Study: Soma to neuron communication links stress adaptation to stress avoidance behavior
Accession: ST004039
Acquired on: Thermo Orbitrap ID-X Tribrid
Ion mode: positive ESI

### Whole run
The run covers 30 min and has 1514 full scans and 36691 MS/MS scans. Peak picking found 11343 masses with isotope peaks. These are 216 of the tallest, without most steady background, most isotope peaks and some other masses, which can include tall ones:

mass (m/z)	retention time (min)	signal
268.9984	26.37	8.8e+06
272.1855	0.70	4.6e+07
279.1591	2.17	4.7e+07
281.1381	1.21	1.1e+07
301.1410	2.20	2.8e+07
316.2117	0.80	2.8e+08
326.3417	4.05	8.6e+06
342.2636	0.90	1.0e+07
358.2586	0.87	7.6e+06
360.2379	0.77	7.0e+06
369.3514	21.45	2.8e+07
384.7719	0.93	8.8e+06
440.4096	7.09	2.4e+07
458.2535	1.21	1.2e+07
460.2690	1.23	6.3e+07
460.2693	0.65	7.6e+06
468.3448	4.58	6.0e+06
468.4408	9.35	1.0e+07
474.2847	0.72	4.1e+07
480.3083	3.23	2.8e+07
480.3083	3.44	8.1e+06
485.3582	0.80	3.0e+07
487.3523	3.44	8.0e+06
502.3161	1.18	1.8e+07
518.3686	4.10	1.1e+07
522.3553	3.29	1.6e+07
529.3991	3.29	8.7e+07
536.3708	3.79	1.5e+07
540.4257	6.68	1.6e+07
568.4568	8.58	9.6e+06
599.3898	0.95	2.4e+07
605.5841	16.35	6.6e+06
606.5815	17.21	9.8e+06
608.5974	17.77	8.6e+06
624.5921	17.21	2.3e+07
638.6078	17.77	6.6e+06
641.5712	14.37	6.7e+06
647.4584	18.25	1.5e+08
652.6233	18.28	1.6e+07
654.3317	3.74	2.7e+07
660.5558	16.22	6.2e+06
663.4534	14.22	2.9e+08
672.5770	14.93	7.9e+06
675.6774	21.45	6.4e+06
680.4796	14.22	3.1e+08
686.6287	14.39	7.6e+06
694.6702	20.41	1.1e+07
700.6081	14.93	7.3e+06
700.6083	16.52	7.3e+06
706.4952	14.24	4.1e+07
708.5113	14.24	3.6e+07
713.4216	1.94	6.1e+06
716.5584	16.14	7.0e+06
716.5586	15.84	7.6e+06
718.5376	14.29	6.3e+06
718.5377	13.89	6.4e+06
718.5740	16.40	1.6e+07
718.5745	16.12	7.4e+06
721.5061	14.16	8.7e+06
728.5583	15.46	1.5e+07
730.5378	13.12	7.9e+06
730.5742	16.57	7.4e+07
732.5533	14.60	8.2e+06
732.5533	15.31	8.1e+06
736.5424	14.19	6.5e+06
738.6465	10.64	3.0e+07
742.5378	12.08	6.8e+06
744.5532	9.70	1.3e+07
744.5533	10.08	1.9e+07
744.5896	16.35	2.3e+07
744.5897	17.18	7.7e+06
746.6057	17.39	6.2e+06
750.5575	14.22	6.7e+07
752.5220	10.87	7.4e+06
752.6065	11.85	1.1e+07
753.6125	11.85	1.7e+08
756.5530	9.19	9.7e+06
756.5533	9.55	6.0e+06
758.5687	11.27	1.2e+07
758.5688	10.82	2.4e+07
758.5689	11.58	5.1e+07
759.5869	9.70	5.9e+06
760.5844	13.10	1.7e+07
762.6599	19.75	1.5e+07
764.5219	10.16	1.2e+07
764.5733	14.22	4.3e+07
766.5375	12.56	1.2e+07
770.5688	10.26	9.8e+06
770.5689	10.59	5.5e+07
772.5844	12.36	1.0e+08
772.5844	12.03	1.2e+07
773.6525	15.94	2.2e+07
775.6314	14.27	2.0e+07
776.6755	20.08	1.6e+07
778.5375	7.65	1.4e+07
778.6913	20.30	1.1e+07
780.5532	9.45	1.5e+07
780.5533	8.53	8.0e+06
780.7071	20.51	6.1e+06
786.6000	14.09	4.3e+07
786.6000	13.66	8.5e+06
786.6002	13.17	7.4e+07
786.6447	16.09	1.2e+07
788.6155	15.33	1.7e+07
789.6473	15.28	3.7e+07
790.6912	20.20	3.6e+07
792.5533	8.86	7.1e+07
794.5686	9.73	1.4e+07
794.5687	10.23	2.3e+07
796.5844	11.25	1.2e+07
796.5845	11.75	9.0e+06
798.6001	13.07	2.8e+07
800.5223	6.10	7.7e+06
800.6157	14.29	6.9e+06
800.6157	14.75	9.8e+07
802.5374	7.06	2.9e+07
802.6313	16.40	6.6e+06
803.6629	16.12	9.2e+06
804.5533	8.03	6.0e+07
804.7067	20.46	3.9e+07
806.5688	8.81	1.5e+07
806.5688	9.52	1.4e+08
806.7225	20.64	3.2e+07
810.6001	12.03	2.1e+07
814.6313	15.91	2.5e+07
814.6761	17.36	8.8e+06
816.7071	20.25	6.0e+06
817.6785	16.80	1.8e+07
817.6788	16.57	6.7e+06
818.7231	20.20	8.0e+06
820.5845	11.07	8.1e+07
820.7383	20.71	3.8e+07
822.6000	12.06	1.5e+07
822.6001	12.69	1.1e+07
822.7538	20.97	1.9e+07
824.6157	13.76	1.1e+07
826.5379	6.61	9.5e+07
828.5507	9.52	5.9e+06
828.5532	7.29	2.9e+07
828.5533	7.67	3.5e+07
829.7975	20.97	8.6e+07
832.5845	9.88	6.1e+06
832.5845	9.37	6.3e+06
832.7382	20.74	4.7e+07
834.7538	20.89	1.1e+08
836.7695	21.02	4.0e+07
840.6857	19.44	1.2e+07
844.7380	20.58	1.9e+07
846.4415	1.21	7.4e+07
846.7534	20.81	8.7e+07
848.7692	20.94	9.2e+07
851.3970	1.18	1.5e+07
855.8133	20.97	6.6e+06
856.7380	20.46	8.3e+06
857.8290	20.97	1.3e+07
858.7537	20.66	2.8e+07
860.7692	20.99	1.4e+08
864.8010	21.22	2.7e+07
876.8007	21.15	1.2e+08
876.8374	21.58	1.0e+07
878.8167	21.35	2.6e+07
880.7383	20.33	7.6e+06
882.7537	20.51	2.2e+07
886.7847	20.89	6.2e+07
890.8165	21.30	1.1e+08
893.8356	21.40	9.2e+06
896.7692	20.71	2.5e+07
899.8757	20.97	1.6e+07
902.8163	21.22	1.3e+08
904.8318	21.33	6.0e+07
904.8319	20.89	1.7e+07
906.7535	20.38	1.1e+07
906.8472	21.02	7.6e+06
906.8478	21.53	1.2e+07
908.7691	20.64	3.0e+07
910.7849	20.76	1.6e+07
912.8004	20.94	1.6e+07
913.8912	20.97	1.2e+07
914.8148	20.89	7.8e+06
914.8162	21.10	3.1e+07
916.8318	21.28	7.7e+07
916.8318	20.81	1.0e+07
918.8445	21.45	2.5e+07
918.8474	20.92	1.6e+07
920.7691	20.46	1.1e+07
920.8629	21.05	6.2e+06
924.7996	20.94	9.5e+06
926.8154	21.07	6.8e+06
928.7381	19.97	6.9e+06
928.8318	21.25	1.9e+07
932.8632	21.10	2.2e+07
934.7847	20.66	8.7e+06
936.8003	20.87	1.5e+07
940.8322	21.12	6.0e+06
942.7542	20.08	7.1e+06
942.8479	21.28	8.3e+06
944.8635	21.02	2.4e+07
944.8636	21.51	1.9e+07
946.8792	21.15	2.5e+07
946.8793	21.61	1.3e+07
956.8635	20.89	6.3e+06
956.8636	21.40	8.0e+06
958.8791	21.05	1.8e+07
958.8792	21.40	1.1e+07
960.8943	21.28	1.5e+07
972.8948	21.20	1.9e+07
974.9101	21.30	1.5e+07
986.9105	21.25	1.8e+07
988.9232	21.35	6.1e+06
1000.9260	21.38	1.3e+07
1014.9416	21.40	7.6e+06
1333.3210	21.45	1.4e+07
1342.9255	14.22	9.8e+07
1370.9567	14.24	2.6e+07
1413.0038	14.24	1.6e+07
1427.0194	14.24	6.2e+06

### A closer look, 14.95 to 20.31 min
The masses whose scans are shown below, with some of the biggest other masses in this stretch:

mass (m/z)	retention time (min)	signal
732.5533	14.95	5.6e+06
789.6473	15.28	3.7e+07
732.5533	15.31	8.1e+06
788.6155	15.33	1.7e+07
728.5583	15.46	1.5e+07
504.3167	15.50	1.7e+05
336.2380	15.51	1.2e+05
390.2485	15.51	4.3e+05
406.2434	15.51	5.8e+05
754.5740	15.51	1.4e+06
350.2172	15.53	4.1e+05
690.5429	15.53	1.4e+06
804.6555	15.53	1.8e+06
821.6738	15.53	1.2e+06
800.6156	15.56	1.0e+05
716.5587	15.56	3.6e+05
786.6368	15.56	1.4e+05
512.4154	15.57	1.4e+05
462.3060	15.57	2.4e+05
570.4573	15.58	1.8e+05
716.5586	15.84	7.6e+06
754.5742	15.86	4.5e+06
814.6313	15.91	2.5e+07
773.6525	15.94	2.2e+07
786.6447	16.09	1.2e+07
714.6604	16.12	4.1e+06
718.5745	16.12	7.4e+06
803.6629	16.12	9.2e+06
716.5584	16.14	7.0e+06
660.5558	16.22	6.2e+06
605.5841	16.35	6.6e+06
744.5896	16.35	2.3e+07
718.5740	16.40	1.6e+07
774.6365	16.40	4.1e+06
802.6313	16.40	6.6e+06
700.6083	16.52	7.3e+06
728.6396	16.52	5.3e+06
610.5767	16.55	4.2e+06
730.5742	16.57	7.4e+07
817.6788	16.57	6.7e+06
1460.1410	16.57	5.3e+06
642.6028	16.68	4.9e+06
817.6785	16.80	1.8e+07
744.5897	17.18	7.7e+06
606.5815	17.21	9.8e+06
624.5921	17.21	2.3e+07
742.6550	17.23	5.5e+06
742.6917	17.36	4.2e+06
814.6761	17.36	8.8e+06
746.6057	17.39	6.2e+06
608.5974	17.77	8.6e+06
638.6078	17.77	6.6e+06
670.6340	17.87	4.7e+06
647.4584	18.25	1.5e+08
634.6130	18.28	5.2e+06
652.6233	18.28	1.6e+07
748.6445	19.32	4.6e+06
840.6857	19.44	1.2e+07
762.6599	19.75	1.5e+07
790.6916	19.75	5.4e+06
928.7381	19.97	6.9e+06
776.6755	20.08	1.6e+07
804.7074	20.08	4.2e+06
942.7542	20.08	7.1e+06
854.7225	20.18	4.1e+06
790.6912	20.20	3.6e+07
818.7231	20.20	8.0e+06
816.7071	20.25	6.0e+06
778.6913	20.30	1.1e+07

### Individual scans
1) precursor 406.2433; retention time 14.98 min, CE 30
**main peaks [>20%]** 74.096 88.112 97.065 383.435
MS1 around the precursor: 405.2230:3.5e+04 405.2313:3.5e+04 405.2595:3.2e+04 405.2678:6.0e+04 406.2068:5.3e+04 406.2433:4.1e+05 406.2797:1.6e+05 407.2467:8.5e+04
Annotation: Assigned ions: 88.112 C5H14N+, 74.096 C4H12N+. Ion formula probably C19H36NO8+. (p = 0.64)

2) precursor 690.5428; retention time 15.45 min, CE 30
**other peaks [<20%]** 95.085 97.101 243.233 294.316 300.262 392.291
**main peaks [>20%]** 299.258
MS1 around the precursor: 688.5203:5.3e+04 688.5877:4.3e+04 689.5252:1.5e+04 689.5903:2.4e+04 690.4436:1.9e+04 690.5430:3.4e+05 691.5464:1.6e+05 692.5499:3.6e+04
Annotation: Ion C38H77NO7P+, likely [M+H]+ of C38H76NO7P; structure open. (p = 0.98) Class: Glycerophospholipids.

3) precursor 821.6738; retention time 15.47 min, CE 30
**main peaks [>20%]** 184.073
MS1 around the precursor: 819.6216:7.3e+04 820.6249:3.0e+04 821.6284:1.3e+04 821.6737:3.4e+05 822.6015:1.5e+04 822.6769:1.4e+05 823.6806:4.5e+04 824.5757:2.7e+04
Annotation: Ion formula C45H94N2O8P+; adduct and structure open. (p = 0.98) Class: Glycerophospholipids.

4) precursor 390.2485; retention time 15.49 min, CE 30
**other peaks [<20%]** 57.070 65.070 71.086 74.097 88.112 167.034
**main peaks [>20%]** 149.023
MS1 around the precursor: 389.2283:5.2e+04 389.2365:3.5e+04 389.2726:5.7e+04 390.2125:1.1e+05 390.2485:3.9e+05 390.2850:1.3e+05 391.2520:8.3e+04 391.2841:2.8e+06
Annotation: Ion formula probably C19H36NO7+. This ion alone may not settle the call. (p = 0.68)

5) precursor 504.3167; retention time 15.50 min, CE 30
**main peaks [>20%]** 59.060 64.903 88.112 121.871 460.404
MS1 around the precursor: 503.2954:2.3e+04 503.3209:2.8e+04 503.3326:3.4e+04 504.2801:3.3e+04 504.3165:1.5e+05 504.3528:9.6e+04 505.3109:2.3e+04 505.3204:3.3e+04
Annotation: By mass alone: 88.112 C5H14N+, 59.060 C2H7N2+. No formula scored well. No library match.

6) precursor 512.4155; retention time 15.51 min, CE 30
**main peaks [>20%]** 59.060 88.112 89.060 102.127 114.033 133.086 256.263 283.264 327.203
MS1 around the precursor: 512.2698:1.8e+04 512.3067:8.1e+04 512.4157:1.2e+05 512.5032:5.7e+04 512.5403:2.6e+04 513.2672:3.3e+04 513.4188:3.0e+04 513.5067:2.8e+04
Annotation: Fragments: 256.263 C16H34NO+, 133.086 C6H13O3+, 89.060 C4H9O2+. Ion formula probably C26H58NO8+. (p = 0.89) Class: Organooxygen compounds. The spectrum may be mixed.

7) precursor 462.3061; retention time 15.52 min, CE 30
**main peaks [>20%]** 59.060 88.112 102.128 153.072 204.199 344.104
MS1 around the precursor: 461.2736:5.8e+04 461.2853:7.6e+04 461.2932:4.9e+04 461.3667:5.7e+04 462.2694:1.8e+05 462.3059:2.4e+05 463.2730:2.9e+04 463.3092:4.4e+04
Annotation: By mass alone: 102.128 C6H16N+, 88.112 C5H14N+, 59.060 C2H7N2+. No formula scored well. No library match. The spectrum may be mixed.

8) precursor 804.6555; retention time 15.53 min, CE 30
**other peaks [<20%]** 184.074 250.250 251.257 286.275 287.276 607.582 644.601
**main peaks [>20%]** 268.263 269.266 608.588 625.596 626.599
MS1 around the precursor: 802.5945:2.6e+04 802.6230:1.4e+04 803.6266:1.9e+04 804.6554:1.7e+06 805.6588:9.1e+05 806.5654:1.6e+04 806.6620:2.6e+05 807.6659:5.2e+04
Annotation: Lipid HexCer 39:0;O4 (C45H89NO10, [M+H]+); chains and positions are not fixed. This scan alone may not settle the call. (p = 0.92)

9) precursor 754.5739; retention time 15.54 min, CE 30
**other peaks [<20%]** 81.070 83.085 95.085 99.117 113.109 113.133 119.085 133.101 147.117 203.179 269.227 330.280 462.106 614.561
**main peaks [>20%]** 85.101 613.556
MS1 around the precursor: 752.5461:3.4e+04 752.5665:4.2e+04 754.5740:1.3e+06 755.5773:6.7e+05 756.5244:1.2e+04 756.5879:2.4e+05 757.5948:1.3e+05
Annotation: Fragments: 613.556 C41H73O3+, 85.101 C6H13+. Ion C43H81NO7P+, likely [M+H]+ of C43H80NO7P; structure open. (p = 0.94) Class: Glycerophospholipids.

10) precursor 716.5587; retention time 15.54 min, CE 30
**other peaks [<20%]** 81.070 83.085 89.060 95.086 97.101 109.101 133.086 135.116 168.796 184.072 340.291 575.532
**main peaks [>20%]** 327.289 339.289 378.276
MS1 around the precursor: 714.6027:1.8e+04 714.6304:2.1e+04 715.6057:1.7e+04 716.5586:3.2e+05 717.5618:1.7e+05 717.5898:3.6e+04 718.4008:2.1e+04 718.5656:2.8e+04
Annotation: Ion formula C40H79NO7P+; adduct and structure open. (p = 1.00) Class: Glycerophospholipids.

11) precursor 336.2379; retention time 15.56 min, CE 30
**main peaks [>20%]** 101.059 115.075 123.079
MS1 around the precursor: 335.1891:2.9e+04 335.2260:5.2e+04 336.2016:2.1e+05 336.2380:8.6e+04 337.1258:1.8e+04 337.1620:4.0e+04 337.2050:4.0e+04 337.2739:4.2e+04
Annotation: Ion formula probably C16H34NO6+. (p = 0.88) The spectrum may be mixed.

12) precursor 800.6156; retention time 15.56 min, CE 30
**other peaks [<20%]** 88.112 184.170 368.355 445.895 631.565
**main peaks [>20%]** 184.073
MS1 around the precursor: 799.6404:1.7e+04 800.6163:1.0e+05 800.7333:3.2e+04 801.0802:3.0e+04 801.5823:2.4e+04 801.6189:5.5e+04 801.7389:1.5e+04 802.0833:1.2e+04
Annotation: Ion formula C45H87NO8P+; adduct and structure open. (p = 1.00) Class: Glycerophospholipids.

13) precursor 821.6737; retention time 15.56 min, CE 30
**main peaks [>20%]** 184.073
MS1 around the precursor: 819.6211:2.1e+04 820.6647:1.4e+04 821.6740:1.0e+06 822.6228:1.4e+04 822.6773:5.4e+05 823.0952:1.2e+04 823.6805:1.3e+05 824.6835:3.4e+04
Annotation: Ion formula C45H94N2O8P+; adduct and structure open. (p = 0.98) Class: Glycerophospholipids.

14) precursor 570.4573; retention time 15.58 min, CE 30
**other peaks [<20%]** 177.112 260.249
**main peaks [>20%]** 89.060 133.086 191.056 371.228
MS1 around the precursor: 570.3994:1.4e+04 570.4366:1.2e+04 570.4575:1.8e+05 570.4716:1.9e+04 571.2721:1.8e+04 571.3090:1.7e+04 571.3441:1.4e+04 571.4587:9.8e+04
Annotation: Ion C29H64NO9+, likely [M+NH4]+ of C29H60O9; structure open. (p = 0.93). Class: Organooxygen compounds.
Chance of each structure for C29H60O9 [M+NH4]+:
  0.26 CCCCCCCCCCCC(C)OCCOCCOCCOCCOCCOCCOCCOCCO
  0.14 CCCCCCCCCCCCCOCCOCCOCCOCCOCCOCCOCCOCCO
  0.04 CCCCCCCCCCC(CC)OCCOCCOCCOCCOCCOCCOCCOCCO (in silico)
  0.03 CCCCCCC(CCCCCC)OCCOCCOCCOCCOCCOCCOCCOCCO (in silico)
  0.53 other

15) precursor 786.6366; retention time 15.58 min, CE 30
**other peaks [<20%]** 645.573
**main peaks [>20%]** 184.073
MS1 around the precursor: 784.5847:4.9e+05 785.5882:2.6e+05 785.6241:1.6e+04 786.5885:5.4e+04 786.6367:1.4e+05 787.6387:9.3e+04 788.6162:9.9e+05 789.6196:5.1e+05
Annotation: Ion formula C45H89NO7P+; adduct and structure open. (p = 0.91) Class: Glycerophospholipids.

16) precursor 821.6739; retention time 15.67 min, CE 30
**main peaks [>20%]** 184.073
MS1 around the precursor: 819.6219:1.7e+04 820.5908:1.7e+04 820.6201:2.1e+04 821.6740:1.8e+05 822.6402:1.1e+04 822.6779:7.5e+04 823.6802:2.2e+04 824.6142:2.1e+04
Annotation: Ion formula C45H94N2O8P+; adduct and structure open. (p = 0.98) Class: Glycerophospholipids.

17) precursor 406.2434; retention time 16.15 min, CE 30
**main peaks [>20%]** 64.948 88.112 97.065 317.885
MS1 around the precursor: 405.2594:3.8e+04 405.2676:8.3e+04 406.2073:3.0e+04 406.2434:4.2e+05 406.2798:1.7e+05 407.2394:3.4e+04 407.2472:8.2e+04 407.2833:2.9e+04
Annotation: Fragment formulas: 97.065 C6H9O+, 88.112 C5H14N+. Ion formula probably C19H36NO8+. (p = 0.51)

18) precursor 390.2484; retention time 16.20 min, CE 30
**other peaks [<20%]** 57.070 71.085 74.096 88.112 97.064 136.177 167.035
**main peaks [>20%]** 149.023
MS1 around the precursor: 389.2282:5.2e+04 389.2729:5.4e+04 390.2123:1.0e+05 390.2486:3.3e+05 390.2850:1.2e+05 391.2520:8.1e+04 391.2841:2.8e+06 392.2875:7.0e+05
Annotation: By mass alone: 97.064 C6H9O+, 88.112 C5H14N+, 74.096 C4H12N+, 71.085 C5H11+, 57.070 C4H9+. No formula scored well. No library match.

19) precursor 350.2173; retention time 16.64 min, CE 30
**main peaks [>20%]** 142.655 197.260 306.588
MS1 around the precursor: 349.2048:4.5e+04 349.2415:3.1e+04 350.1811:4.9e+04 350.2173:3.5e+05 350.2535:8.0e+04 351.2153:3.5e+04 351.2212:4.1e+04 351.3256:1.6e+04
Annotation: Ion formula probably C16H32NO7+. This scan alone may not settle the call. Much of the strong signal is not assigned to this ion.

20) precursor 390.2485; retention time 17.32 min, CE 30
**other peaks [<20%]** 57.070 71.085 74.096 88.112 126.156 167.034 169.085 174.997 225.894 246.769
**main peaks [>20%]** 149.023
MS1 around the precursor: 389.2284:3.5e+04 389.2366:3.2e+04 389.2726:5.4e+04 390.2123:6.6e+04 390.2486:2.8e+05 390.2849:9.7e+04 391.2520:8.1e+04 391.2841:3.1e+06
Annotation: By mass alone: 88.112 C5H14N+, 74.096 C4H12N+, 71.085 C5H11+, 57.070 C4H9+. No formula scored well. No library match.

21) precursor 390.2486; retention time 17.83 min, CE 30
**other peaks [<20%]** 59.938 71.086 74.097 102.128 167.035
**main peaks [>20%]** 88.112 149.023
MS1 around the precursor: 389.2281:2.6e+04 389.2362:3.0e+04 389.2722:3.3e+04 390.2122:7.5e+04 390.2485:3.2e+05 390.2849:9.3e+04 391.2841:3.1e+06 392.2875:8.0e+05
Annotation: By mass alone: 102.128 C6H16N+, 88.112 C5H14N+, 74.097 C4H12N+, 71.086 C5H11+. No formula scored well. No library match.

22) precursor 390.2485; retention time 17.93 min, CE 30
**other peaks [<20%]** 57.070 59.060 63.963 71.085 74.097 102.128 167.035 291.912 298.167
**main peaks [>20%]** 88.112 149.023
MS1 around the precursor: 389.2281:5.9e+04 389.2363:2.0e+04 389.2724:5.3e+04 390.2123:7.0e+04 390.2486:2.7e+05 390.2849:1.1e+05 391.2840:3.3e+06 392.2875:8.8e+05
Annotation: By mass alone: 102.128 C6H16N+, 88.112 C5H14N+, 71.085 C5H11+, 59.060 C2H7N2+, 57.070 C4H9+. No formula scored well. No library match.

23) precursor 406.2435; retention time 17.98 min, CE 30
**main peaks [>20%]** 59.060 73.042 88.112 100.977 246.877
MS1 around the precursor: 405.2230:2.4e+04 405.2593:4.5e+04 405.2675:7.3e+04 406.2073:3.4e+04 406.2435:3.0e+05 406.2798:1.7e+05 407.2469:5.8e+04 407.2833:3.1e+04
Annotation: Ion formula probably C19H36NO8+. This scan alone may not settle the call. Much of the strong signal is not assigned to this ion.

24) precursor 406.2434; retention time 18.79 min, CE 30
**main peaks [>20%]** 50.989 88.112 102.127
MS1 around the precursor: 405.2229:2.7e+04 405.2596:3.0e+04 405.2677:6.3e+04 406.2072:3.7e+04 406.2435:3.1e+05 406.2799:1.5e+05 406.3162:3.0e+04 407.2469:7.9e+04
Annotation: Ion formula probably C19H36NO8+. This ion alone may not settle the call. (p = 0.80)

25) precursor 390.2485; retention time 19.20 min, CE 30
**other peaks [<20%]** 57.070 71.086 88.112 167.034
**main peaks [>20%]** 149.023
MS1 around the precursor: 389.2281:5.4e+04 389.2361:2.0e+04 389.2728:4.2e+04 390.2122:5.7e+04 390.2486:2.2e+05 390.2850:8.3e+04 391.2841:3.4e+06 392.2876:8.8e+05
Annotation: Ion formula probably C19H36NO7+. This ion alone may not settle the call. (p = 0.82)

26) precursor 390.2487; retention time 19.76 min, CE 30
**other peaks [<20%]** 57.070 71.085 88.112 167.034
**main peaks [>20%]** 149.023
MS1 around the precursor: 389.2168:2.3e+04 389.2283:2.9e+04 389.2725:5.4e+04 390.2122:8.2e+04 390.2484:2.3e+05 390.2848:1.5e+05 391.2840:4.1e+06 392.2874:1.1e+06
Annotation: By mass alone: 88.112 C5H14N+, 71.085 C5H11+, 57.070 C4H9+. No formula scored well. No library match. The spectrum may be mixed.

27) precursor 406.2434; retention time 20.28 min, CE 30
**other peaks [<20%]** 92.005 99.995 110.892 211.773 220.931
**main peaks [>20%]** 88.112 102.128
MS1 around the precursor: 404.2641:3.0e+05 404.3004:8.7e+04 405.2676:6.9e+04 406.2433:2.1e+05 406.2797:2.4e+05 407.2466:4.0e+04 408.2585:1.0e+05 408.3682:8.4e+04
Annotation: By mass alone: 102.128 C6H16N+, 88.112 C5H14N+. Candidate ion formulas, none certain: C19H36NO8+ 0.47. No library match. The spectrum may be mixed.

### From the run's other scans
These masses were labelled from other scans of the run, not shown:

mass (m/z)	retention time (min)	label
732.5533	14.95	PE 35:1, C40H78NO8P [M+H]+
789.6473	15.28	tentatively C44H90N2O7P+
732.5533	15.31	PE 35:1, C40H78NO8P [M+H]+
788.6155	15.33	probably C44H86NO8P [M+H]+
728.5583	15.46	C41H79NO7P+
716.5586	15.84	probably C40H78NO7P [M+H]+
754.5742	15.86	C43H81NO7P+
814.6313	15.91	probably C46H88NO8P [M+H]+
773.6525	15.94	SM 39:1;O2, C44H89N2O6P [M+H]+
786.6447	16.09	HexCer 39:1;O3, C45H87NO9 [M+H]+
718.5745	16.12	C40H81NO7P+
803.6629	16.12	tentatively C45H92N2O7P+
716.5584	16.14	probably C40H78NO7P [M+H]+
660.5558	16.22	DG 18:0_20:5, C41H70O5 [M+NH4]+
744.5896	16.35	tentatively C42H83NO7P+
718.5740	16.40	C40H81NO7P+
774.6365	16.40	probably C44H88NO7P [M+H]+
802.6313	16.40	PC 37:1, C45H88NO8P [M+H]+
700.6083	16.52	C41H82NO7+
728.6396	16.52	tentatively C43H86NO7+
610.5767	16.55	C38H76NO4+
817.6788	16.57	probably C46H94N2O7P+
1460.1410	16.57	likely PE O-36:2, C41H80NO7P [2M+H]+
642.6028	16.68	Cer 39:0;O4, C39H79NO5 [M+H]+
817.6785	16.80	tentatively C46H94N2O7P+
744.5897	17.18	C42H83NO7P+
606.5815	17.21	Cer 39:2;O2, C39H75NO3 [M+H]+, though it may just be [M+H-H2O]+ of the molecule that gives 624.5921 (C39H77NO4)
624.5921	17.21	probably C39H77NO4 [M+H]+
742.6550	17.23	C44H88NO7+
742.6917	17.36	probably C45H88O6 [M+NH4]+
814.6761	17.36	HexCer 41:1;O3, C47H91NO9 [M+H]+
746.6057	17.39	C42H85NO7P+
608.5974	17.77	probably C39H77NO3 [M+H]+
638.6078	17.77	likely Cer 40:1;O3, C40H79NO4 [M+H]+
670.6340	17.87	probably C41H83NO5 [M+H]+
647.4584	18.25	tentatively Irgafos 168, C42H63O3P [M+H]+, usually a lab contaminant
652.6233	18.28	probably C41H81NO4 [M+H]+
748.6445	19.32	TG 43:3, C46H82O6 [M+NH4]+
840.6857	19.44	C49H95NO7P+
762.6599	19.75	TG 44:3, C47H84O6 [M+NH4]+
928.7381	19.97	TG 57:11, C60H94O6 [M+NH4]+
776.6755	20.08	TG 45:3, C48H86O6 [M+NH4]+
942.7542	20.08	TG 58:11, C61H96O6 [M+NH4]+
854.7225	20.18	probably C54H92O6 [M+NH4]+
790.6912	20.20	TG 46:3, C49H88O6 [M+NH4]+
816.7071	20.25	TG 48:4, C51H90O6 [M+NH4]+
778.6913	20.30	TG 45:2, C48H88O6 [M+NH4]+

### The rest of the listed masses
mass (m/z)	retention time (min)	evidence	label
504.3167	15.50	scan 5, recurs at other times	not assigned (perhaps background, or a peak's tail)
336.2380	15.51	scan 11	tentatively C16H34NO6+ (the spectrum may be mixed)
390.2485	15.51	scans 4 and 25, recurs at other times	tentatively C19H36NO7+ (perhaps background, or a peak's tail)
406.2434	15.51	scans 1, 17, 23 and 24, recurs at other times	tentatively C19H36NO8+ (perhaps background, or a peak's tail)
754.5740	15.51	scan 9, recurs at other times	probably C43H80NO7P [M+H]+ (perhaps background, or a peak's tail)
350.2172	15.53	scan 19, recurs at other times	tentatively C16H32NO7+ (the spectrum may be mixed) (perhaps background, or a peak's tail)
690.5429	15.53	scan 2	probably C38H76NO7P [M+H]+
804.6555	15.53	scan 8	likely HexCer 39:0;O4, C45H89NO10 [M+H]+
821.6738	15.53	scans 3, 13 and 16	C45H94N2O8P+
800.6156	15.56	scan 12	C45H87NO8P+
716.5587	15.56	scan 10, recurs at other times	C40H79NO7P+ (perhaps background, or a peak's tail)
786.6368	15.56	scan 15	C45H89NO7P+
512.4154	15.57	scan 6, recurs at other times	tentatively C26H58NO8+ (the spectrum may be mixed) (perhaps background, or a peak's tail)
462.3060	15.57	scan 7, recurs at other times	not assigned (perhaps background, or a peak's tail)
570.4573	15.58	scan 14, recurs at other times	probably C29H60O9 [M+NH4]+ (perhaps background, or a peak's tail)
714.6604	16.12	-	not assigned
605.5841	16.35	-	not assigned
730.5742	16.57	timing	probably [M+H]+ of the molecule that gives 1460.1410 (likely PE O-36:2)
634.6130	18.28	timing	probably [M+H-H2O]+ of the molecule that gives 652.6233 (C41H81NO4)
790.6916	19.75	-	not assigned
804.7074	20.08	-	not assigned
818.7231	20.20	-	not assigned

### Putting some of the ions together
- At 16.57 min, 2 masses probably come from one molecule, likely PE O-36:2 (C41H80NO7P): 1460.1410 [2M+H]+ and 730.5742 [M+H]+.
- At 18.28 min, 2 masses probably come from one molecule, C41H81NO4: 652.6233 [M+H]+ and 634.6130 [M+H-H2O]+.